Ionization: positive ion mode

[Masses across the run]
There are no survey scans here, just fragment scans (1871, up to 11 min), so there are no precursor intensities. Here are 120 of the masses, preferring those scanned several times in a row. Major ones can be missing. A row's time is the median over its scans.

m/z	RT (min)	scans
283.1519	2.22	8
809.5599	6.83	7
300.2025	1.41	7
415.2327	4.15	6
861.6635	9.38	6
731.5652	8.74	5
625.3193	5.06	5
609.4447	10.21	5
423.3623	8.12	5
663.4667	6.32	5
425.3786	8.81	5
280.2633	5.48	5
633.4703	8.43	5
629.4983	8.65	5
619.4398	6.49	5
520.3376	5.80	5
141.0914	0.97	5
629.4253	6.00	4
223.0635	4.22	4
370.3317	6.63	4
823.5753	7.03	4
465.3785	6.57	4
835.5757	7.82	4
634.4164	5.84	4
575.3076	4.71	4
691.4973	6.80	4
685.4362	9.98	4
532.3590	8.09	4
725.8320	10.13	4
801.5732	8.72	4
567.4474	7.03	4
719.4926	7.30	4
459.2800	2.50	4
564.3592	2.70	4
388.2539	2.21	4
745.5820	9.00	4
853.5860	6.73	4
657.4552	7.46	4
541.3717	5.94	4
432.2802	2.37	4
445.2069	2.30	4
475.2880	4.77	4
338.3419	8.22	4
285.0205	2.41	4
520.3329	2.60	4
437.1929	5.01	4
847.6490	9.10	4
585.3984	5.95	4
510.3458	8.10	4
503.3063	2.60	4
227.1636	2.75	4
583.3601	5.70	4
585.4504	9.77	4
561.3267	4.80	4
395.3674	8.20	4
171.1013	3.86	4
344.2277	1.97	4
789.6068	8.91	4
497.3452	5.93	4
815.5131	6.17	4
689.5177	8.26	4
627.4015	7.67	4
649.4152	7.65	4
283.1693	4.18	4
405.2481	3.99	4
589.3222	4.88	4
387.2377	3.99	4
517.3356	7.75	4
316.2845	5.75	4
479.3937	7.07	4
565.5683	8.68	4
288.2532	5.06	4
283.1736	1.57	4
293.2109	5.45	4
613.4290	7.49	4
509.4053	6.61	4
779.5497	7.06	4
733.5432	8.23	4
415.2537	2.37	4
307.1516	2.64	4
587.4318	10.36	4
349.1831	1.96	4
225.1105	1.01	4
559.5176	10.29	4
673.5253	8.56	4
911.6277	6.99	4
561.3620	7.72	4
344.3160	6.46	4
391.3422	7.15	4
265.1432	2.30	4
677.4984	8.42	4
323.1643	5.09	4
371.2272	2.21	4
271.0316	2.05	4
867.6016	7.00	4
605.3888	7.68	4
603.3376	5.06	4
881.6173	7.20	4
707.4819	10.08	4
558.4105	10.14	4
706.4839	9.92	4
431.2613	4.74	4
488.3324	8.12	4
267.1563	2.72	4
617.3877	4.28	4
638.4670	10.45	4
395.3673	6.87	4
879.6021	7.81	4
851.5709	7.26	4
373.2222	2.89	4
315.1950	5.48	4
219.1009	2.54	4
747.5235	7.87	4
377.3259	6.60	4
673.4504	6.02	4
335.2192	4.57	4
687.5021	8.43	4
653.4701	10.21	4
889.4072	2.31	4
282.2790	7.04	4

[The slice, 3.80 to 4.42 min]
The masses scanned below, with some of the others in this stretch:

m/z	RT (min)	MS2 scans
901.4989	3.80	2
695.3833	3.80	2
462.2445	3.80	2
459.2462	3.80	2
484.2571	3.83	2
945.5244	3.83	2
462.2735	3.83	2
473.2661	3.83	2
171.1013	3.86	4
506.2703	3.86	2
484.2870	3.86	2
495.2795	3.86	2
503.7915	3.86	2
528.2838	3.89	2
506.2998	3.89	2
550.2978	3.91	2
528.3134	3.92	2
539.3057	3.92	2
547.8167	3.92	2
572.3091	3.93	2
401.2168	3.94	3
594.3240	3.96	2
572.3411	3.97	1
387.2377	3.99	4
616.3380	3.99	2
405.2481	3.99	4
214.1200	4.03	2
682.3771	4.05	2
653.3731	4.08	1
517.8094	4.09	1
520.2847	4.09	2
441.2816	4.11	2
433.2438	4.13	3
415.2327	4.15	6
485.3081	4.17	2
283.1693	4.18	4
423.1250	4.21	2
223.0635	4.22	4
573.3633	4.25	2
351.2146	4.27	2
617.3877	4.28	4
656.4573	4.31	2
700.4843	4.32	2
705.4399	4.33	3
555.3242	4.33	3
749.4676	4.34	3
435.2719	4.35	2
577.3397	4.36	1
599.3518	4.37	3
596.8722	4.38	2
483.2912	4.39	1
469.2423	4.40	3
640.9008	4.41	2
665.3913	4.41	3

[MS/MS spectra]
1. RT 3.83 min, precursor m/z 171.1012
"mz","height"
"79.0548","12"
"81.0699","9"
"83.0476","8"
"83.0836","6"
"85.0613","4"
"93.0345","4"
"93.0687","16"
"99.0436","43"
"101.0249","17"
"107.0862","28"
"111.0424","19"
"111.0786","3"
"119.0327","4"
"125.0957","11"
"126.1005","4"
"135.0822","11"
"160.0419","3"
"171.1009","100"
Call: C9H15O3+; most likely C9H14O3 as [M+H]+. No structure assigned. A better scan would help confirm this. Confidence 0.70.
Fragment ions:
171.1009 = C9H15O3+ (precursor)
125.0957 = C8H13O+ (loss of CH2O2)
107.0862 = C8H11+ (loss of CH2O2 + H2O)
99.0436 = C5H7O2+ (loss of C4H8O)
81.0699 = C6H9+ (loss of C3H6O3)
79.0548 = C6H7+ (loss of C3H8O3)

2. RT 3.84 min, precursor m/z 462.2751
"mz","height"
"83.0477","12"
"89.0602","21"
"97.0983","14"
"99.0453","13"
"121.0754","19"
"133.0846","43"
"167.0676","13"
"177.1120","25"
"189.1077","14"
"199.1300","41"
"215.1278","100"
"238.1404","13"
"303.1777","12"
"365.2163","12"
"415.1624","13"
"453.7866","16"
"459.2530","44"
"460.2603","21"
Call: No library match. Formula: undetermined. By mass alone: 121.0754 C7H9N2+, 89.0602 C4H9O2+.

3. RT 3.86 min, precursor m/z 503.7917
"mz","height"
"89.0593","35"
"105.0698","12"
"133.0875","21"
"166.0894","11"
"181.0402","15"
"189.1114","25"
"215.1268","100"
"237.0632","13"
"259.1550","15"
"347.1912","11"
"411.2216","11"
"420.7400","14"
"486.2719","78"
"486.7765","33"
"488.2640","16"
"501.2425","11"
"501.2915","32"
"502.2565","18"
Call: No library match. Formula: undetermined. By mass alone: 105.0698 C8H9+, 89.0593 C4H9O2+.

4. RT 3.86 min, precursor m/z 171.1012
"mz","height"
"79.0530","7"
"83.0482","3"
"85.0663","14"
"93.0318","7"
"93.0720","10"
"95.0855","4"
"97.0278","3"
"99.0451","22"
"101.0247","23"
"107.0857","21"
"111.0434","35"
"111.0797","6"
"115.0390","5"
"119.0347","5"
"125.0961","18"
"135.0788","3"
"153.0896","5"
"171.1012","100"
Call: Ion formula C9H15O3+; adduct and structure open. A better scan would help confirm this.

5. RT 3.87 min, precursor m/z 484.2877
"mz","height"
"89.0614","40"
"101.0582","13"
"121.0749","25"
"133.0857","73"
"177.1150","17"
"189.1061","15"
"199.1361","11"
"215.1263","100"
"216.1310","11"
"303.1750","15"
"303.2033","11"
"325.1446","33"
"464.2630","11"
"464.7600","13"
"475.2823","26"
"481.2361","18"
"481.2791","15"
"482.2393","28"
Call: Best ion formula, uncertain: C25H42NO8+. A better scan would help confirm this.

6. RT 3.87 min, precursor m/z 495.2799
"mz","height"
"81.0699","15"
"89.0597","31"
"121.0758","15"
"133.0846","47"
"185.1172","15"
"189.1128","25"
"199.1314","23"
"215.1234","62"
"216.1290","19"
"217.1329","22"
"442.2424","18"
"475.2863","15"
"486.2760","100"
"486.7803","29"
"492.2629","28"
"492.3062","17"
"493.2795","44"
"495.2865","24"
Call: Best ion formula, uncertain: C23H43O11+. A better scan would help confirm this. Some main peaks are unassigned, so the spectrum may be mixed.

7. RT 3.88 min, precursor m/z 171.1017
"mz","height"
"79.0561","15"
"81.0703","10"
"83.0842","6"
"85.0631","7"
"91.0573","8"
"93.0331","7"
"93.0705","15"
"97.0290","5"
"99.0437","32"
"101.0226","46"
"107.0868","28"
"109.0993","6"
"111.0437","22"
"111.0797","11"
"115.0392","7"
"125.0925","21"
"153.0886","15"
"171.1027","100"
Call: C9H15O3+; most likely C9H14O3 as [M+H]+. No structure assigned. Confidence 0.93.
Fragment ions:
171.1027 = C9H15O3+ (precursor)
115.0392 = C5H7O3+ (loss of C4H8)
111.0797 = C7H11O+ (loss of C2H4O2)
111.0437 = C6H7O2+ (loss of C3H8O)
101.0226 = C4H5O3+ (loss of C5H10)
99.0437 = C5H7O2+ (loss of C4H8O)
97.0290 = C5H5O2+ (loss of C4H10O)
93.0705 = C7H9+ (loss of C2H6O3)
93.0331 = C6H5O+
81.0703 = C6H9+ (loss of C3H6O3)

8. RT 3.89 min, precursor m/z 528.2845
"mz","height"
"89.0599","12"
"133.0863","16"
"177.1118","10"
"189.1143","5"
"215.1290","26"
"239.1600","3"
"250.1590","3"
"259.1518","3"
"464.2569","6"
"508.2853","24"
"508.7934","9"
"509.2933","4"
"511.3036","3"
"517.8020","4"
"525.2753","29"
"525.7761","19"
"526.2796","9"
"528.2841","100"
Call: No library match. Formula: undetermined. By mass alone: 133.0863 C6H13O3+, 89.0599 C4H9O2+.

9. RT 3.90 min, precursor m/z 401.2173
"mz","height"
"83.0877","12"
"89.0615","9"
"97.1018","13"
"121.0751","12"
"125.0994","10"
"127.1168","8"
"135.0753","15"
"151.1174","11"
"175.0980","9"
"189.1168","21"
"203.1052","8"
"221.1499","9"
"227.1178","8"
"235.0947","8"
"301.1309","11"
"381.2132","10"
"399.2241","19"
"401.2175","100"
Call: Best ion formula, uncertain: C20H33O8+. A better scan would help confirm this.

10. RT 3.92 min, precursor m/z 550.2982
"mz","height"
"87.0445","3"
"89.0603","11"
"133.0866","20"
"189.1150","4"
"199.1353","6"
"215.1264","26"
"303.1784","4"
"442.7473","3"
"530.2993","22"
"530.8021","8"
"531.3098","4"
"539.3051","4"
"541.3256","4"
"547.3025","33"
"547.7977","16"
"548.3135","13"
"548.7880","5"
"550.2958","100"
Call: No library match. Formula: undetermined. By mass alone: 89.0603 C4H9O2+, 87.0445 C4H7O2+.

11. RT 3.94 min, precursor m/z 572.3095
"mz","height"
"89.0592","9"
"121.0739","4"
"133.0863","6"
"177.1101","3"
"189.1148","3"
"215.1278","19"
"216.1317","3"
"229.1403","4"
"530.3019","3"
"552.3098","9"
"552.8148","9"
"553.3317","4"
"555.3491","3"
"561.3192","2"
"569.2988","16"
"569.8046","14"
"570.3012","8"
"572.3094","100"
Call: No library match. Formula: undetermined. By mass alone: 133.0863 C6H13O3+, 89.0592 C4H9O2+.

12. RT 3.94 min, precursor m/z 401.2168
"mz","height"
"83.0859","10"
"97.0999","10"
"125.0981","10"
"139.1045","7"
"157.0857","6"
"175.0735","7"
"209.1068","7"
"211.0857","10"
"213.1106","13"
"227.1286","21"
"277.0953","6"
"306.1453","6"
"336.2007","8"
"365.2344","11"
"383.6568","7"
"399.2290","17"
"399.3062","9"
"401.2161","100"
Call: Best ion formula, uncertain: C20H33O8+.

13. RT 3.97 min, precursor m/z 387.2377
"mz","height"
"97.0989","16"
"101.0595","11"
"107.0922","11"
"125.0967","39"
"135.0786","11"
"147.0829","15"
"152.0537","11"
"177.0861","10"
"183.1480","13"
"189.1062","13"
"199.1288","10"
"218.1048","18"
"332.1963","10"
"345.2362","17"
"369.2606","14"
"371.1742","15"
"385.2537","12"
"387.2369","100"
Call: Best ion formula, uncertain: C20H35O7+. A better scan would help confirm this. Some main peaks are unassigned, so the spectrum may be mixed.

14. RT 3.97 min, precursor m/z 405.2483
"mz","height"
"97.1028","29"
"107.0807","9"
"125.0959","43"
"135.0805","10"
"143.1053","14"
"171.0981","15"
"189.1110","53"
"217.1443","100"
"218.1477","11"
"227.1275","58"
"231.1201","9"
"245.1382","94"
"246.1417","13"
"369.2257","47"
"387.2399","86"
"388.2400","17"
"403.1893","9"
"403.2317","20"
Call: Best ion formula, uncertain: C20H37O8+. A better scan would help confirm this.

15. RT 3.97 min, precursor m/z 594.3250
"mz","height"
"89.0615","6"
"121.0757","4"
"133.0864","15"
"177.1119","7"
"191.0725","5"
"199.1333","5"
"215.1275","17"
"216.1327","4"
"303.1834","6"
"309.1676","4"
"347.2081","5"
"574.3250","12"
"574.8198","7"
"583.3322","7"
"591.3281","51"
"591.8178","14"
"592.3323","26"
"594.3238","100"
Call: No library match. Formula: undetermined. By mass alone: 133.0864 C6H13O3+, 121.0757 C7H9N2+.

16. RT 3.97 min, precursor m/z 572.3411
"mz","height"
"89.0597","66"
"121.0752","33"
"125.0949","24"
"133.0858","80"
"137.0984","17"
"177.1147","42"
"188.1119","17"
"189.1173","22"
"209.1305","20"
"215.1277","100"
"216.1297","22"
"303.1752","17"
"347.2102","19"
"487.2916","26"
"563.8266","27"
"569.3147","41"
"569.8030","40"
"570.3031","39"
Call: Tentatively [N-]=[N+]=NCCOCCOCCOCCOCCOCCOCCOCCOCCOCCOCCOCCO (C24H49N3O12, [M+H]+). A better scan would help confirm this. Confidence 0.68.
Chance of each structure for C24H49N3O12 [M+H]+:
[N-]=[N+]=NCCOCCOCCOCCOCCOCCOCCOCCOCCOCCOCCOCCO (0.68)
not listed (0.32)
Fragment ions:
303.1752 = C22H23O+
215.1277 = C11H19O4+
177.1147 = C11H15NO+•
133.0858 = C6H13O3+
121.0752 = C7H9N2+
89.0597 = C4H9O2+

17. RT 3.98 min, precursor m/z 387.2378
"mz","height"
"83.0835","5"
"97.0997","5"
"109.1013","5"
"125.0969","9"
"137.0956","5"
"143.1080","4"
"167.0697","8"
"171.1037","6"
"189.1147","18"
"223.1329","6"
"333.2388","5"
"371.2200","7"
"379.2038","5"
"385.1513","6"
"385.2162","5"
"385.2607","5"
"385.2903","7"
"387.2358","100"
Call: Best ion formula, uncertain: C20H35O7+. A better scan would help confirm this.

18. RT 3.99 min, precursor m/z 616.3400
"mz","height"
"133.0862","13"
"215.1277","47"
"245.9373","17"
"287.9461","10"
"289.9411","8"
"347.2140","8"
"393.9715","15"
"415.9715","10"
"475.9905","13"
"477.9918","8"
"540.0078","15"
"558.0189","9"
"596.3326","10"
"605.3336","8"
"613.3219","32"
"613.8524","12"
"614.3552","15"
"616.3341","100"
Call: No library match. Formula: undetermined. Precursor loses HF to 596.3326. By mass alone: 133.0862 C6H13O3+.

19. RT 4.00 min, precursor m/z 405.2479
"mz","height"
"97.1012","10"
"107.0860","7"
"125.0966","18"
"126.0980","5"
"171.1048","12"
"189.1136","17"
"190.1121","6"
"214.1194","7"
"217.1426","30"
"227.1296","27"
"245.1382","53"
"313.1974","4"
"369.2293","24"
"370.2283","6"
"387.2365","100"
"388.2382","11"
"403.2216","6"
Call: Best ion formula, uncertain: C20H37O8+. A better scan would help confirm this. Confidence 0.79.
Fragment ions:
387.2365 = C20H35O7+ (loss of H2O)
245.1382 = C12H21O5+ (loss of C8H16O3)
217.1426 = C11H21O4+ (loss of C9H16O4)
125.0966 = C8H13O+
107.0860 = C8H11+
97.1012 = C7H13+

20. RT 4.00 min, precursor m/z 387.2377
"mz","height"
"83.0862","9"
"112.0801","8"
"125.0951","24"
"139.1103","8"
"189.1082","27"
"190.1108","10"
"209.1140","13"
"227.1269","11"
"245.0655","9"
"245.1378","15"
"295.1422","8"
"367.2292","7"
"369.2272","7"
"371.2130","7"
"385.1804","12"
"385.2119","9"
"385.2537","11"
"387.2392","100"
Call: Best ion formula, uncertain: C20H35O7+. A better scan would help confirm this.

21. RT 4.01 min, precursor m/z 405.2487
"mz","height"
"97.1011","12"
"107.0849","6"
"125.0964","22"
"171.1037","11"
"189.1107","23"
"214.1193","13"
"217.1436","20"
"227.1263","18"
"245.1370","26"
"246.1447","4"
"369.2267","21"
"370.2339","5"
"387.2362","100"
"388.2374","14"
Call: Best ion formula, uncertain: C20H37O8+.
Fragment ions:
387.2362 = C20H35O7+ (loss of H2O)
369.2267 = C20H33O6+ (loss of 2 H2O)
245.1370 = C12H21O5+ (loss of C8H16O3)
217.1436 = C11H21O4+ (loss of C9H16O4)
125.0964 = C8H13O+
107.0849 = C8H11+
97.1011 = C7H13+

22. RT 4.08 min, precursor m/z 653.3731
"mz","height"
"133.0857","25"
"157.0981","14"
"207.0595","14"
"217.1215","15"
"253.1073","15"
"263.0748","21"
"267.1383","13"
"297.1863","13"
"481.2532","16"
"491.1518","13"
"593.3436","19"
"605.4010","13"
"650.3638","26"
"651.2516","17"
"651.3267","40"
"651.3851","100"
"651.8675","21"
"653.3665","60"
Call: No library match. Formula: undetermined. By mass alone: 133.0857 C6H13O3+.

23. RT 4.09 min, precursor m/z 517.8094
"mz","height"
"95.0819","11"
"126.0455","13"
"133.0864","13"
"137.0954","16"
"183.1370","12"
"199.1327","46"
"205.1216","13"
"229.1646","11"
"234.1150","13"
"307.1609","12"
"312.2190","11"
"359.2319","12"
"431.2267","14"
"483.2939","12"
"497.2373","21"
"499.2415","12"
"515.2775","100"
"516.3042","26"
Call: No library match. Formula: undetermined. By mass alone: 133.0864 C6H13O3+.

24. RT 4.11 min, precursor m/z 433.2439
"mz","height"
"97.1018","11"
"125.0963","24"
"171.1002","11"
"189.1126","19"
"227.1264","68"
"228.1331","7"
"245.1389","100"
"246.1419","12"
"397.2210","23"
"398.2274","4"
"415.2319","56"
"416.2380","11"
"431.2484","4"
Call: Best ion formula, uncertain: C21H37O9+.
Fragment ions:
415.2319 = C21H35O8+ (loss of H2O)
397.2210 = C21H33O7+ (loss of 2 H2O)
245.1389 = C12H21O5+ (loss of C9H16O4)
189.1126 = C9H17O4+
125.0963 = C8H13O+
97.1018 = C7H13+

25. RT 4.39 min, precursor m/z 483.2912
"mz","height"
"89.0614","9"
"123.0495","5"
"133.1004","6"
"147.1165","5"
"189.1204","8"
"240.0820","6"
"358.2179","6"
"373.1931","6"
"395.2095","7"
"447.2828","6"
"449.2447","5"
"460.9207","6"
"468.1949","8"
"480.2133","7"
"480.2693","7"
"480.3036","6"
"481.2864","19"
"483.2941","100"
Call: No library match. Formula: undetermined. By mass alone: 147.1165 C11H15+, 133.1004 C10H13+.

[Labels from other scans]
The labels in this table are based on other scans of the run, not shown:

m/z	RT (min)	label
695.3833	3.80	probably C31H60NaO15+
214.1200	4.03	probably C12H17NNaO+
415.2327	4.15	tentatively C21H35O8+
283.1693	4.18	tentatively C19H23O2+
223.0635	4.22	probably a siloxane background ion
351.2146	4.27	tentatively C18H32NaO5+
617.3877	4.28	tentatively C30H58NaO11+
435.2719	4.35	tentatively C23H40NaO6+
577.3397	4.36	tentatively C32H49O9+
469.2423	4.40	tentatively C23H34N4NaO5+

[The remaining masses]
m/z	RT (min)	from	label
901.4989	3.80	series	probably an ethoxylated polymer, one of a series 44.026 Da apart in neutral mass
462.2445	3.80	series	probably an ethoxylated polymer, one of a series 44.026 Da apart in neutral mass
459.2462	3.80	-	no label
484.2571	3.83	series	probably an ethoxylated polymer, one of a series 44.026 Da apart in neutral mass
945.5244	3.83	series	probably an ethoxylated polymer, one of a series 44.026 Da apart in neutral mass
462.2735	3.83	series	probably an ethoxylated polymer, one of a series 44.026 Da apart in neutral mass
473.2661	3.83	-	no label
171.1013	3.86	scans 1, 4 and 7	probably C9H14O3 [M+H]+
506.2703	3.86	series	probably an ethoxylated polymer, one of a series 44.026 Da apart in neutral mass
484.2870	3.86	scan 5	tentatively C25H42NO8+, in a PEG-type series, so probably a contaminant
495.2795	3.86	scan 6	tentatively C23H43O11+ (the spectrum may be mixed)
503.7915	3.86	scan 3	no label
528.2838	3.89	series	probably an ethoxylated polymer, one of a series 44.026 Da apart in neutral mass
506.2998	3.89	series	probably an ethoxylated polymer, one of a series 44.026 Da apart in neutral mass
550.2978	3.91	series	probably an ethoxylated polymer, one of a series 44.026 Da apart in neutral mass
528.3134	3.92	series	probably an ethoxylated polymer, one of a series 44.026 Da apart in neutral mass
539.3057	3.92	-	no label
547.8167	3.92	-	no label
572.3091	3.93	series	probably an ethoxylated polymer, one of a series 44.026 Da apart in neutral mass
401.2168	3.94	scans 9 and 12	tentatively C20H33O8+
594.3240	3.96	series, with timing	probably [M+Na]+ of the molecule that gives 572.3411 (C24H49N3O12), usually a lab contaminant
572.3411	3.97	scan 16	tentatively [N-]=[N+]=NCCOCCOCCOCCOCCOCCOCCOCCOCCOCCOCCOCCO, C24H49N3O12 [M+H]+, usually a lab contaminant
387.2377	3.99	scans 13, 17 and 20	tentatively C20H35O7+ (the spectrum may be mixed)
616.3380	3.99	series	probably an ethoxylated polymer, one of a series 44.026 Da apart in neutral mass
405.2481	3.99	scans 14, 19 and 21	tentatively C20H37O8+
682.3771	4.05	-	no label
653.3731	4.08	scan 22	no label
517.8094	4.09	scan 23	no label
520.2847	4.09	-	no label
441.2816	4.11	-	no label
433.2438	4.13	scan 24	tentatively C21H37O9+
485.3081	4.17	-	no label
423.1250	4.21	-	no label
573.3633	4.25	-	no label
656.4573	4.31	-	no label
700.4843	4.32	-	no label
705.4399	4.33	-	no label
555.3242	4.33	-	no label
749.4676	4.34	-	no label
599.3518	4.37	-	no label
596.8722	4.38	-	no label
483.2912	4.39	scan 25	no label
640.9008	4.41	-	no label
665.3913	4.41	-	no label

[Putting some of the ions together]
- At 3.97 min, 2 masses probably come from one molecule, tentatively [N-]=[N+]=NCCOCCOCCOCCOCCOCCOCCOCCOCCOCCOCCOCCO (C24H49N3O12), usually a lab contaminant: 572.3411 [M+H]+ and 594.3240 [M+Na]+.